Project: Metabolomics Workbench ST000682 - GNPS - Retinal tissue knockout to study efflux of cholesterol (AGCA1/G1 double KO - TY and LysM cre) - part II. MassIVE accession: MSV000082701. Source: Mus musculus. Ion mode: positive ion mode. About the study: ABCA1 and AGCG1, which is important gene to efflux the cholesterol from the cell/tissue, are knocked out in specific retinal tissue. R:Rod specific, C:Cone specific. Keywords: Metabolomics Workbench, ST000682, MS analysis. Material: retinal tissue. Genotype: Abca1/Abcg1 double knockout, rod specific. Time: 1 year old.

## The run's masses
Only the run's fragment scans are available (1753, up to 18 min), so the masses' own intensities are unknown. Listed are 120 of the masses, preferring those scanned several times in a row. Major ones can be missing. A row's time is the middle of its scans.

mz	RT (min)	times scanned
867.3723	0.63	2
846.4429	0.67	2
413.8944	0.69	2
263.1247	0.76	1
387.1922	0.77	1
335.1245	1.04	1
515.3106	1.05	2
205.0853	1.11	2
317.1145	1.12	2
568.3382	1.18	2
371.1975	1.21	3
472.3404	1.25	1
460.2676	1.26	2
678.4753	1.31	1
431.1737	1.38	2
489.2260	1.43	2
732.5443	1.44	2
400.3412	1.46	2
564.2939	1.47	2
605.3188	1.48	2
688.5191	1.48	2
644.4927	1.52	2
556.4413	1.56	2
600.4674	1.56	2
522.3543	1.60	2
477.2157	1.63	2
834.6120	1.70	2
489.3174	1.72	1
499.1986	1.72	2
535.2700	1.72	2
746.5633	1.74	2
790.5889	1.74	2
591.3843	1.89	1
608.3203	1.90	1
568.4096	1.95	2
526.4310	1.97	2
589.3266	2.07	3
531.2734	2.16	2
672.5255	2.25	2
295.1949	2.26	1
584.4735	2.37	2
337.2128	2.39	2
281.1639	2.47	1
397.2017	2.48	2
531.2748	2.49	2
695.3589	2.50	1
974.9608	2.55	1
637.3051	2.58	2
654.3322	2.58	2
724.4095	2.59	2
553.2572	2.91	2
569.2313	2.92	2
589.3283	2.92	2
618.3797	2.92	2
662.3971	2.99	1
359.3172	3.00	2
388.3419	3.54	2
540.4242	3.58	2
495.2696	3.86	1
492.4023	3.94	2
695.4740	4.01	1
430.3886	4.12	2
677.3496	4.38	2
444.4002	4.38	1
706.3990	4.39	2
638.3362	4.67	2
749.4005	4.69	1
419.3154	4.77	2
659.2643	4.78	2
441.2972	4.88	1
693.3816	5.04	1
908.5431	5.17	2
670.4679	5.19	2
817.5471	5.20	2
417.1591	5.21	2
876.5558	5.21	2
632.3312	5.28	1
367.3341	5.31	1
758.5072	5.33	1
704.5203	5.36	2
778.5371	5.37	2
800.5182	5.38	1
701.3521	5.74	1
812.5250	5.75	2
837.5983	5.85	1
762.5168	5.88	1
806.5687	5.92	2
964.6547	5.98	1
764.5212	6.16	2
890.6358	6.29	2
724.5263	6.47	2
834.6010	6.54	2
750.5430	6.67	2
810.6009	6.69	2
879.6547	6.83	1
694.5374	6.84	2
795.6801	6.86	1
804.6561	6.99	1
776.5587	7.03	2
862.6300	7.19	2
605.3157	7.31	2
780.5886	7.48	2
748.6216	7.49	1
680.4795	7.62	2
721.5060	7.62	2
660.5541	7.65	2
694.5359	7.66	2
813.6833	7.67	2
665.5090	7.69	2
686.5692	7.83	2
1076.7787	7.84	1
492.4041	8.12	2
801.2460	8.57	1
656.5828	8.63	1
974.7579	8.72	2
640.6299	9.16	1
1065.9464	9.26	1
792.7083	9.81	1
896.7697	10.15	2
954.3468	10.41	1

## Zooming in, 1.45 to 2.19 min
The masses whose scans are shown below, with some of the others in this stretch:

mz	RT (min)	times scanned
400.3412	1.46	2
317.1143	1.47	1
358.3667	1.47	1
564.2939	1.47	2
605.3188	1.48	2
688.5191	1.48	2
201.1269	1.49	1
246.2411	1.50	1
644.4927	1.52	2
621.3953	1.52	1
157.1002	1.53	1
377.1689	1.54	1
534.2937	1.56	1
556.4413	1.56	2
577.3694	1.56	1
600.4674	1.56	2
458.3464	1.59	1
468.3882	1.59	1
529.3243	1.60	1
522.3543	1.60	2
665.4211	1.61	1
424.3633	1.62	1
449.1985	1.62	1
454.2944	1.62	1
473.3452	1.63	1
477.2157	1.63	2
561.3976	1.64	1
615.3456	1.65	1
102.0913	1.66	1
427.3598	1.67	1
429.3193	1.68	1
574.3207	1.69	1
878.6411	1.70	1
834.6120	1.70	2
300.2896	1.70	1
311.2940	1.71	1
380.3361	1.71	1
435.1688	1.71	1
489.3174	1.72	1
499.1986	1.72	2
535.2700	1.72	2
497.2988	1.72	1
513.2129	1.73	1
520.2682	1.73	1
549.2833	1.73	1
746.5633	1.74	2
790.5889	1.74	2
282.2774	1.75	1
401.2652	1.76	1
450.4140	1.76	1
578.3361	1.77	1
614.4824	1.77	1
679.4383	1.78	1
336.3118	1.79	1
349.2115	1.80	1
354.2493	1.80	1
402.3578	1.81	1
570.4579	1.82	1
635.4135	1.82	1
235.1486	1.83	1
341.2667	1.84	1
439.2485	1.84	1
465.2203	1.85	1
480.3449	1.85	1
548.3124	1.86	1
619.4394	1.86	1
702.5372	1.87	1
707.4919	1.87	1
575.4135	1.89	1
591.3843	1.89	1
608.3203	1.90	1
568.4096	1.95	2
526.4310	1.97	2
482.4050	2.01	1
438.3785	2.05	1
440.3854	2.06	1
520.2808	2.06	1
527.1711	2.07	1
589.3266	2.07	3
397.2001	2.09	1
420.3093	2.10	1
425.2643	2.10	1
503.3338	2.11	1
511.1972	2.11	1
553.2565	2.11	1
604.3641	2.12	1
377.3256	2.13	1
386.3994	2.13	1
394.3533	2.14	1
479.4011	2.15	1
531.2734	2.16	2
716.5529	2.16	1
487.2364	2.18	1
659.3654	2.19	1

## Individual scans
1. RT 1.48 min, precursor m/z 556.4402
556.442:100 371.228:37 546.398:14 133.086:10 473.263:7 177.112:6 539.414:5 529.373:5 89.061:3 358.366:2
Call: [M+NH4]+ of C28H58O9; a weak lead is Octaethylene glycol monododecyl ether, CCCCCCCCCCCCOCCOCCOCCOCCOCCOCCOCCOCCO or something close to it.
Fragment ions: 556.442 C28H62NO9+ (precursor) | 539.414 C28H59O9+ | 371.228 C16H35O9+ | 358.366 C22H48NO2+ | 177.112 C8H17O4+ | 133.086 C6H13O3+ | 89.061 C4H9O2+

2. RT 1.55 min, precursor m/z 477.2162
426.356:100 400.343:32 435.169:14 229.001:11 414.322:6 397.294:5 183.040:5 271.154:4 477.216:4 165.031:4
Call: Tentative composition C22H39O7P2+. This scan alone may not settle the call. Much of the strong signal is not assigned to this ion.

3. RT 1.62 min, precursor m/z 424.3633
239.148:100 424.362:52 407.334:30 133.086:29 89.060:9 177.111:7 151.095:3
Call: Likely Laureth-5, CCCCCCCCCCCCOCCOCCOCCOCCOCCO or a close isomer (C22H46O6, [M+NH4]+). Class: Organooxygen compounds.
Fragment ions: 424.362 C22H50NO6+ (precursor) | 407.334 C22H47O6+ | 239.148 C10H23O6+

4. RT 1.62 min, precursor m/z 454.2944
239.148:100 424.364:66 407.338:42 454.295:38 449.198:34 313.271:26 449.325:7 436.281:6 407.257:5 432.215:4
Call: Tentative composition C21H45NO7P+. This scan alone may not settle the call.

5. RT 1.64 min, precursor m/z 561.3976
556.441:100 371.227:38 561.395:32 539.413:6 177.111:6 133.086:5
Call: Comes out with scan 1, and the two masses fit one molecule, C28H58O9, as [M+NH4]+ there and [M+Na]+ here. The ion is then C28H58NaO9+.

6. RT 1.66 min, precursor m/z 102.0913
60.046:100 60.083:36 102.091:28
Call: Tentative composition C5H12NO+. Much of the strong signal is not assigned to this ion.

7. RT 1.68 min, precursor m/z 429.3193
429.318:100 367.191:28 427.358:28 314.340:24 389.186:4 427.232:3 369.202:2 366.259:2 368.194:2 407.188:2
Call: Elutes with scan 3, and together they fit one molecule, C22H46O6, as [M+NH4]+ there and [M+Na]+ here. The ion is then C22H46NaO6+.

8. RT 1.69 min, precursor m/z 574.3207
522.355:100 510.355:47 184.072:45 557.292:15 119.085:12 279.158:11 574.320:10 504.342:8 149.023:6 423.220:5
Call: Neutral losses: NH3 to 557.292. Low-mass fragments fit 119.085 C9H11+.

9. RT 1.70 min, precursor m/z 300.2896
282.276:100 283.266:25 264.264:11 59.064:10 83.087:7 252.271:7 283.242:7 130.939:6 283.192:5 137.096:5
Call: The ion is C18H38NO2+.

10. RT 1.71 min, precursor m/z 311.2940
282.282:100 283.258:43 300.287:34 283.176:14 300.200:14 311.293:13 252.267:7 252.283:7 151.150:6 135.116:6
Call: Tentative composition C20H39O2+. Much of the strong signal is not assigned to this ion.

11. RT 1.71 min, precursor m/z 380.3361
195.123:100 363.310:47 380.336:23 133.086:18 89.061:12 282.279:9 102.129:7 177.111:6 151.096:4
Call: Likely 3,6,9,12-Tetraoxatetracosan-1-ol, CCCCCCCCCCCCOCCOCCOCCOCCO or a close isomer (C20H42O5, [M+NH4]+). Class: Organooxygen compounds.
Fragment ions: 380.336 C20H46NO5+ (precursor) | 363.310 C20H43O5+ | 282.279 C18H36NO+ | 195.123 C8H19O5+

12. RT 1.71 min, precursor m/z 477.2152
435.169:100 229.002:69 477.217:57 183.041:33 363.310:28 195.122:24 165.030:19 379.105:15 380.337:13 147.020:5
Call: Tentative composition C22H39O7P2+. This scan alone may not settle the call.
Fragment ions: 477.217 C22H39O7P2+ (precursor) | 435.169 C19H33O7P2+ | 379.105 C15H25O7P2+ | 229.002 C5H11O6P2+ | 165.030 C5H10O4P+ | 147.020 C5H8O3P+

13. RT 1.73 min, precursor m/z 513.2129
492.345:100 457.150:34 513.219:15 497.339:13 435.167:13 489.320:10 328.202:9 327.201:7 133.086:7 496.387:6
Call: Neutral losses: C4H8 to 457.150, C6H6 to 435.167. Low-mass fragments fit 133.086 C6H13O3+.

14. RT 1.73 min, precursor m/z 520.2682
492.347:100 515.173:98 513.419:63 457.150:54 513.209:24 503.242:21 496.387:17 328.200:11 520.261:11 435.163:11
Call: Neutral losses: NH3 to 503.242.

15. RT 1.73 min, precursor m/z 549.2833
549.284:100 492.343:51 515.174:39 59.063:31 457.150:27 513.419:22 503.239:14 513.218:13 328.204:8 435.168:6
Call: Neutral losses: C2H6O to 503.239.

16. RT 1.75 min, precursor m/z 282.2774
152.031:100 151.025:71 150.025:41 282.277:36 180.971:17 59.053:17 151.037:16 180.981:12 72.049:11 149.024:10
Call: Tentative composition C18H36NO+. Another ion of the same compound would help confirm this. Much of the strong signal is not assigned to this ion.

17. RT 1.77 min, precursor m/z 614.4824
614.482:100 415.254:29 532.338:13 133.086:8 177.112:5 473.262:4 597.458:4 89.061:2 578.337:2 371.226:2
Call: Ion C31H68NO10+, likely [M+NH4]+ of C31H64O10; structure open.
Chance of each structure for C31H64O10 [M+NH4]+: CCCCCCCCCCCCCOCCOCCOCCOCCOCCOCCOCCOCCOCCO: 0.17 | CC(C)CCCCCCCCCCOCCOCCOCCOCCOCCOCCOCCOCCOCCO: 0.07 | CCCCCCCCCCCC(C)OCCOCCOCCOCCOCCOCCOCCOCCOCCO (in silico): 0.06 | not listed: 0.70
Fragment ions: 614.482 C31H68NO10+ (precursor) | 597.458 C31H65O10+ | 415.254 C18H39O10+ | 371.226 C16H35O9+ | 177.112 C8H17O4+ | 133.086 C6H13O3+

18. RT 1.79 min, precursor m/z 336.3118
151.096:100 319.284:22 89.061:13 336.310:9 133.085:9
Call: Likely Triethylene Glycol Monododecyl Ether, CCCCCCCCCCCCOCCOCCOCCO or a close isomer (C18H38O4, [M+NH4]+).
Fragment ions: 336.310 C18H42NO4+ (precursor) | 319.284 C18H39O4+ | 151.096 C6H15O4+

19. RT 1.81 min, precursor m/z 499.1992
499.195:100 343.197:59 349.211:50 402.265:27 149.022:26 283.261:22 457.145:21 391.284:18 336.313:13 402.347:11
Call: Tentative composition C22H38NaO7P2+. Another ion of the same compound would help confirm this.

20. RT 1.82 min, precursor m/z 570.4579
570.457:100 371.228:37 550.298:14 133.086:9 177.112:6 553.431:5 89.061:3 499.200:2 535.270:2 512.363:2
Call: Ion C29H64NO9+, likely [M+NH4]+ of C29H60O9; structure open.
Chance of each structure for C29H60O9 [M+NH4]+: CCCCCCCCCCCC(C)OCCOCCOCCOCCOCCOCCOCCOCCO: 0.23 | CCCCCCCCCCCCCOCCOCCOCCOCCOCCOCCOCCOCCO: 0.06 | CCCCCCC(CCCCCC)OCCOCCOCCOCCOCCOCCOCCOCCO (in silico): 0.03 | not listed: 0.68
Fragment ions: 570.457 C29H64NO9+ (precursor) | 553.431 C29H61O9+ | 371.228 C16H35O9+ | 177.112 C8H17O4+ | 133.086 C6H13O3+

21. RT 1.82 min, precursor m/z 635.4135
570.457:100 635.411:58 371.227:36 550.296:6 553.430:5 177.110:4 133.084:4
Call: Comes out with scan 17, and the two masses fit one molecule, C31H64O10, as [M+NH4]+ there and [M+K]+ here. The ion is then C31H64KO10+.

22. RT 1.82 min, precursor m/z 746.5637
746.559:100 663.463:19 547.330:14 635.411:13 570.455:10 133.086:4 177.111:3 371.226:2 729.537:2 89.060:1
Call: Tentative composition C37H80NO13+. This scan alone may not settle the call.

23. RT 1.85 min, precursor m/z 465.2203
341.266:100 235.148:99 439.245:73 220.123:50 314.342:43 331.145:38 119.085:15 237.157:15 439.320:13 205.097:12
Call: Low-mass fragments fit 119.085 C9H11+.

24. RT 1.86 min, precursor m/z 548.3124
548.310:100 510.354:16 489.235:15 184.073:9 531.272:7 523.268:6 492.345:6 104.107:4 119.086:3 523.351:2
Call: Low-mass fragments fit 119.086 C9H11+, 104.107 C5H14NO+. Often a marker: 104.107 (choline); isomers are possible.

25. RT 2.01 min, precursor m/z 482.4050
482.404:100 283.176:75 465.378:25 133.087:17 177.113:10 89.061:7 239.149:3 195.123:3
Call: Ion C25H56NO7+, likely [M+NH4]+ of C25H52O7; structure open. Class: Organooxygen compounds.
Chance of each structure for C25H52O7 [M+NH4]+: CCCCCCCCCCCCCOCCOCCOCCOCCOCCOCCO: 0.22 | CCCCCCCCCCCC(C)OCCOCCOCCOCCOCCOCCO (in silico): 0.10 | not listed: 0.68
Fragment ions: 482.404 C25H56NO7+ (precursor) | 465.378 C25H53O7+ | 283.176 C12H27O7+

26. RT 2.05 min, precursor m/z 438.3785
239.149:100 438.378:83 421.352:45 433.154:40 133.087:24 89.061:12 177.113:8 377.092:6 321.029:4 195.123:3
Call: Ion C23H52NO6+, likely [M+NH4]+ of C23H48O6; structure open.
Chance of each structure for C23H48O6 [M+NH4]+: 2-[2-[2-[2-(2-tridecoxyethoxy)ethoxy]ethoxy]ethoxy]ethanol, CCCCCCCCCCCCCOCCOCCOCCOCCOCCO: 0.16 | CCCCCCCCCCCC(C)OCCOCCOCCOCCOCCO (in silico): 0.06 | not listed: 0.78
Fragment ions: 438.378 C23H52NO6+ (precursor) | 421.352 C23H49O6+ | 239.149 C10H23O6+

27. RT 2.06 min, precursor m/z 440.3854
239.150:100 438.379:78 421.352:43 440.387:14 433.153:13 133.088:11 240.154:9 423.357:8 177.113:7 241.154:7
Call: Ion C23H52NO6+, likely [M+NH4]+ of C23H48O6; structure open. What was isolated is the M+2 isotope of that ion.

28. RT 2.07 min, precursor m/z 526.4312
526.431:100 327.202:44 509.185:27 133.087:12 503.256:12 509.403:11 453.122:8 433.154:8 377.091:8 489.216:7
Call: The ion is C27H60NO8+. This scan alone may not settle the call.

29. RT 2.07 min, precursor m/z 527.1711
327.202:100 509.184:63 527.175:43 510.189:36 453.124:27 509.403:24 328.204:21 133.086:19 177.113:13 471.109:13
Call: Tentative composition C23H38KO7P2+. Another ion of the same compound would help confirm this.

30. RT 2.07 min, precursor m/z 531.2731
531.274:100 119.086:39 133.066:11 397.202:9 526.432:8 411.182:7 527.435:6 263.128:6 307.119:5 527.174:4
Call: Tentative composition C33H39O6+. Another ion of the same compound would help confirm this.
Fragment ions: 531.274 C33H39O6+ (precursor) | 411.182 C24H27O6+ | 397.202 C24H29O5+ | 263.128 C15H19O4+ | 133.066 C9H9O+ | 119.086 C9H11+

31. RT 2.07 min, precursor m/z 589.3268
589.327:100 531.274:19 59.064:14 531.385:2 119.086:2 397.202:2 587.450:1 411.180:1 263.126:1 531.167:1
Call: Tentative composition C35H45N2O6+. Another ion of the same compound would help confirm this.
Fragment ions: 589.327 C35H45N2O6+ (precursor) | 531.274 C33H39O6+ | 411.180 C24H27O6+ | 397.202 C24H29O5+ | 119.086 C9H11+

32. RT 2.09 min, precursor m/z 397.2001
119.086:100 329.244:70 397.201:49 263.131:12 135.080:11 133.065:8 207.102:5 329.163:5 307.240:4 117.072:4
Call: Tentative composition C24H29O5+.
Fragment ions: 397.201 C24H29O5+ (precursor) | 207.102 C12H15O3+ | 135.080 C9H11O+ | 133.065 C9H9O+ | 119.086 C9H11+

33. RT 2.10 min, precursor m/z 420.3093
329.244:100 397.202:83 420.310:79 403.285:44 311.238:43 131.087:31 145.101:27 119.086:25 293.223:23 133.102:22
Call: The ion is C25H42NO4+.
Fragment ions: 420.310 C25H42NO4+ (precursor) | 403.285 C25H39O4+ | 311.238 C22H31O+ | 145.101 C11H13+ | 133.102 C10H13+ | 119.086 C9H11+

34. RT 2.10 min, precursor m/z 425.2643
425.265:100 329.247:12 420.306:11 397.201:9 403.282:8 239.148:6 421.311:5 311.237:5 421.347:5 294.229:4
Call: Tentative composition C25H38NaO4+. Another ion of the same compound would help confirm this.

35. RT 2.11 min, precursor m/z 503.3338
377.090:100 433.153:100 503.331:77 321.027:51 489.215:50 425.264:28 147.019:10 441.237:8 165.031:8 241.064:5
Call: The ion is C28H48NaO6+. Much of the strong signal is not assigned to this ion.

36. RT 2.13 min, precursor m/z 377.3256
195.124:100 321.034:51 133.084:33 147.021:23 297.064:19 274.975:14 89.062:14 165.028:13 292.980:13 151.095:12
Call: Ion C21H45O5+, likely [M+H]+ of C21H44O5; structure open.

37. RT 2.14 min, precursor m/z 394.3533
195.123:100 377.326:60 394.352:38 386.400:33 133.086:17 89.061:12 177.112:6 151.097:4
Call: Appears at about the same time as scan 36, and the two masses fit one molecule, C21H44O5, as [M+H]+ there and [M+NH4]+ here. The ion is then C21H48NO5+.
Chance of each structure for C21H44O5 [M+NH4]+: 2-[2-[2-(2-tridecoxyethoxy)ethoxy]ethoxy]ethanol, CCCCCCCCCCCCCOCCOCCOCCOCCO: 0.26 | 2-[2-[2-[2-(11-methyldodecoxy)ethoxy]ethoxy]ethoxy]ethanol, CC(C)CCCCCCCCCCOCCOCCOCCOCCO: 0.03 | not listed: 0.71
Fragment ions: 394.352 C21H48NO5+ (precursor) | 377.326 C21H45O5+ | 195.123 C8H19O5+ | 151.097 C6H15O4+

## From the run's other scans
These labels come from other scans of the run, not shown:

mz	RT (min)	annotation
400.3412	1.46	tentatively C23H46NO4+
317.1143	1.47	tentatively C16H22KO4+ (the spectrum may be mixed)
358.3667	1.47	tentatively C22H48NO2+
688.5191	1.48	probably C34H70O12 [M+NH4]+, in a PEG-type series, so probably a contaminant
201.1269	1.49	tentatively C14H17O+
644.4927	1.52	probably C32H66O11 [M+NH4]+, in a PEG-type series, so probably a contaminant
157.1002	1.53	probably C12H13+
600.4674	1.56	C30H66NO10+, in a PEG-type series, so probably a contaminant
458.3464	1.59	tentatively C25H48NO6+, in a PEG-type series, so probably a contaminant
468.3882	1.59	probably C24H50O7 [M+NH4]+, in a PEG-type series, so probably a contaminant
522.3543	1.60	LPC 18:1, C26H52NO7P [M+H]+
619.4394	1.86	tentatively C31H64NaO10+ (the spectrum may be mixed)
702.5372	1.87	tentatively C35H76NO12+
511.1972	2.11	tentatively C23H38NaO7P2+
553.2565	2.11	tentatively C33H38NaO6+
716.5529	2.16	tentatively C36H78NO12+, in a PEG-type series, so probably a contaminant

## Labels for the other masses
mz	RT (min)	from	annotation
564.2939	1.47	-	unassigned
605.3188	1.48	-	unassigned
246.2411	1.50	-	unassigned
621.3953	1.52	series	likely a PEG-type polymer or detergent, in a series 44.026 Da apart in neutral mass
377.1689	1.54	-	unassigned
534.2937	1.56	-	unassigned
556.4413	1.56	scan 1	tentatively Octaethylene glycol monododecyl ether or an isomer, C28H58O9 [M+NH4]+, usually a lab contaminant
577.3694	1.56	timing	probably [M+K]+ of the molecule that gives 556.4413 (tentatively Octaethylene glycol monododecyl ether or an isomer), usually a lab contaminant
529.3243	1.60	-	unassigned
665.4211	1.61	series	likely a PEG-type polymer or detergent, in a series 44.026 Da apart in neutral mass
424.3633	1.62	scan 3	likely Laureth-5 or an isomer, C22H46O6 [M+NH4]+, usually a lab contaminant
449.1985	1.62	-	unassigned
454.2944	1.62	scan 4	tentatively C21H45NO7P+
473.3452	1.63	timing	probably [M+Na]+ of the molecule that gives 468.3882 (C24H50O7), in a PEG-type series, so probably a contaminant
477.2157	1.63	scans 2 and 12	tentatively C22H39O7P2+ (the spectrum may be mixed)
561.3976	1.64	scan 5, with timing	probably [M+Na]+ of the molecule that gives 556.4413 (tentatively Octaethylene glycol monododecyl ether or an isomer), usually a lab contaminant
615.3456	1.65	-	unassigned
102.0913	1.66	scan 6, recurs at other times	tentatively C5H12NO+ (the spectrum may be mixed) (perhaps background, or a peak's tail)
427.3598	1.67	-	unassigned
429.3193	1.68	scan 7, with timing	probably [M+Na]+ of the molecule that gives 424.3633 (likely Laureth-5 or an isomer), usually a lab contaminant
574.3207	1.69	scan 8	unassigned
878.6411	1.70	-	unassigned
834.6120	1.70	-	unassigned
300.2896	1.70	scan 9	probably C18H38NO2+
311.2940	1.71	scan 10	tentatively C20H39O2+ (the spectrum may be mixed)
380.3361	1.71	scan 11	likely 3,6,9,12-Tetraoxatetracosan-1-ol or an isomer, C20H42O5 [M+NH4]+, usually a lab contaminant
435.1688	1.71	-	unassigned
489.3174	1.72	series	likely a PEG-type polymer or detergent, in a series 44.026 Da apart in neutral mass
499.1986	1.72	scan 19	tentatively C22H38NaO7P2+
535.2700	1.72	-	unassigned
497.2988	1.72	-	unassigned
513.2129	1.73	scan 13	unassigned
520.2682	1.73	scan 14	unassigned
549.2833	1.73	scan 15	unassigned
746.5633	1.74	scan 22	tentatively C37H80NO13+
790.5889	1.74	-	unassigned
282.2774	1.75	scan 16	tentatively C18H36NO+ (the spectrum may be mixed)
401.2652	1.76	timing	probably [M+K]+ of the molecule that gives 380.3361 (likely 3,6,9,12-Tetraoxatetracosan-1-ol or an isomer), usually a lab contaminant
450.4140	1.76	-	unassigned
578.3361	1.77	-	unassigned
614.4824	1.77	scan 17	probably C31H64O10 [M+NH4]+, in a PEG-type series, so probably a contaminant
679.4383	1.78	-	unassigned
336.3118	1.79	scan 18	likely Triethylene Glycol Monododecyl Ether or an isomer, C18H38O4 [M+NH4]+, usually a lab contaminant
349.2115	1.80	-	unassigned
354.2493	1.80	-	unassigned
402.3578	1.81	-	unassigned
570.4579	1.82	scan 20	probably C29H60O9 [M+NH4]+, in a PEG-type series, so probably a contaminant
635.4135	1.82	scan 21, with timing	probably [M+K]+ of the molecule that gives 614.4824 (C31H64O10), in a PEG-type series, so probably a contaminant
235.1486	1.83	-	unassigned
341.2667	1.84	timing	probably [M+Na]+ of the molecule that gives 336.3118 (likely Triethylene Glycol Monododecyl Ether or an isomer), usually a lab contaminant
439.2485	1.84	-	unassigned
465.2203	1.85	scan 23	unassigned
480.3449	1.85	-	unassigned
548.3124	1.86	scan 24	unassigned
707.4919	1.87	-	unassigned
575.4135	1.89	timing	probably [M+Na]+ of the molecule that gives 570.4579 (C29H60O9), in a PEG-type series, so probably a contaminant
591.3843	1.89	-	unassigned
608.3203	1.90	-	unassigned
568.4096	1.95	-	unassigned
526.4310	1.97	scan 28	probably C27H60NO8+, in a PEG-type series, so probably a contaminant
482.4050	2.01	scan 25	probably C25H52O7 [M+NH4]+, in a PEG-type series, so probably a contaminant
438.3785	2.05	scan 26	probably C23H48O6 [M+NH4]+, in a PEG-type series, so probably a contaminant
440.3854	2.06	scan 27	perhaps an isotope peak of C23H52NO6+
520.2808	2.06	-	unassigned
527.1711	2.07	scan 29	tentatively C23H38KO7P2+
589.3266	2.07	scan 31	tentatively C35H45N2O6+
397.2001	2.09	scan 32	tentatively C24H29O5+
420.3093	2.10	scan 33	C25H42NO4+
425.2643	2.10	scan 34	tentatively C25H38NaO4+
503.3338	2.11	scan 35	probably C28H48NaO6+ (the spectrum may be mixed)
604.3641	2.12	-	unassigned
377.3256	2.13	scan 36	probably C21H44O5 [M+H]+
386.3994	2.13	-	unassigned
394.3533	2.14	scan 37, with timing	probably [M+NH4]+ of the molecule that gives 377.3256 (C21H44O5)
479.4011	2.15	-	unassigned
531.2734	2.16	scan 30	tentatively C33H39O6+
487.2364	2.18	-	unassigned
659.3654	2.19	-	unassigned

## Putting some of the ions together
- At 1.56 min, 3 masses probably come from one molecule, tentatively Octaethylene glycol monododecyl ether or an isomer (C28H58O9), usually a lab contaminant: 556.4413 [M+NH4]+, 561.3976 [M+Na]+ and 577.3694 [M+K]+.
- At 1.59 min, 2 masses probably come from one molecule, C24H50O7, in a PEG-type series, so probably a contaminant: 468.3882 [M+NH4]+ and 473.3452 [M+Na]+.
- At 1.62 min, 2 masses probably come from one molecule, likely Laureth-5 or an isomer (C22H46O6), usually a lab contaminant: 424.3633 [M+NH4]+ and 429.3193 [M+Na]+.
- At 1.71 min, 2 masses probably come from one molecule, likely 3,6,9,12-Tetraoxatetracosan-1-ol or an isomer (C20H42O5), usually a lab contaminant: 380.3361 [M+NH4]+ and 401.2652 [M+K]+.
- At 1.77 min, 2 masses probably come from one molecule, C31H64O10, in a PEG-type series, so probably a contaminant: 614.4824 [M+NH4]+ and 635.4135 [M+K]+.
- At 1.79 min, 2 masses probably come from one molecule, likely Triethylene Glycol Monododecyl Ether or an isomer (C18H38O4), usually a lab contaminant: 336.3118 [M+NH4]+ and 341.2667 [M+Na]+.
- At 1.82 min, 2 masses probably come from one molecule, C29H60O9, in a PEG-type series, so probably a contaminant: 570.4579 [M+NH4]+ and 575.4135 [M+Na]+.
- At 2.13 min, 2 masses probably come from one molecule, C21H44O5: 377.3256 [M+H]+ and 394.3533 [M+NH4]+.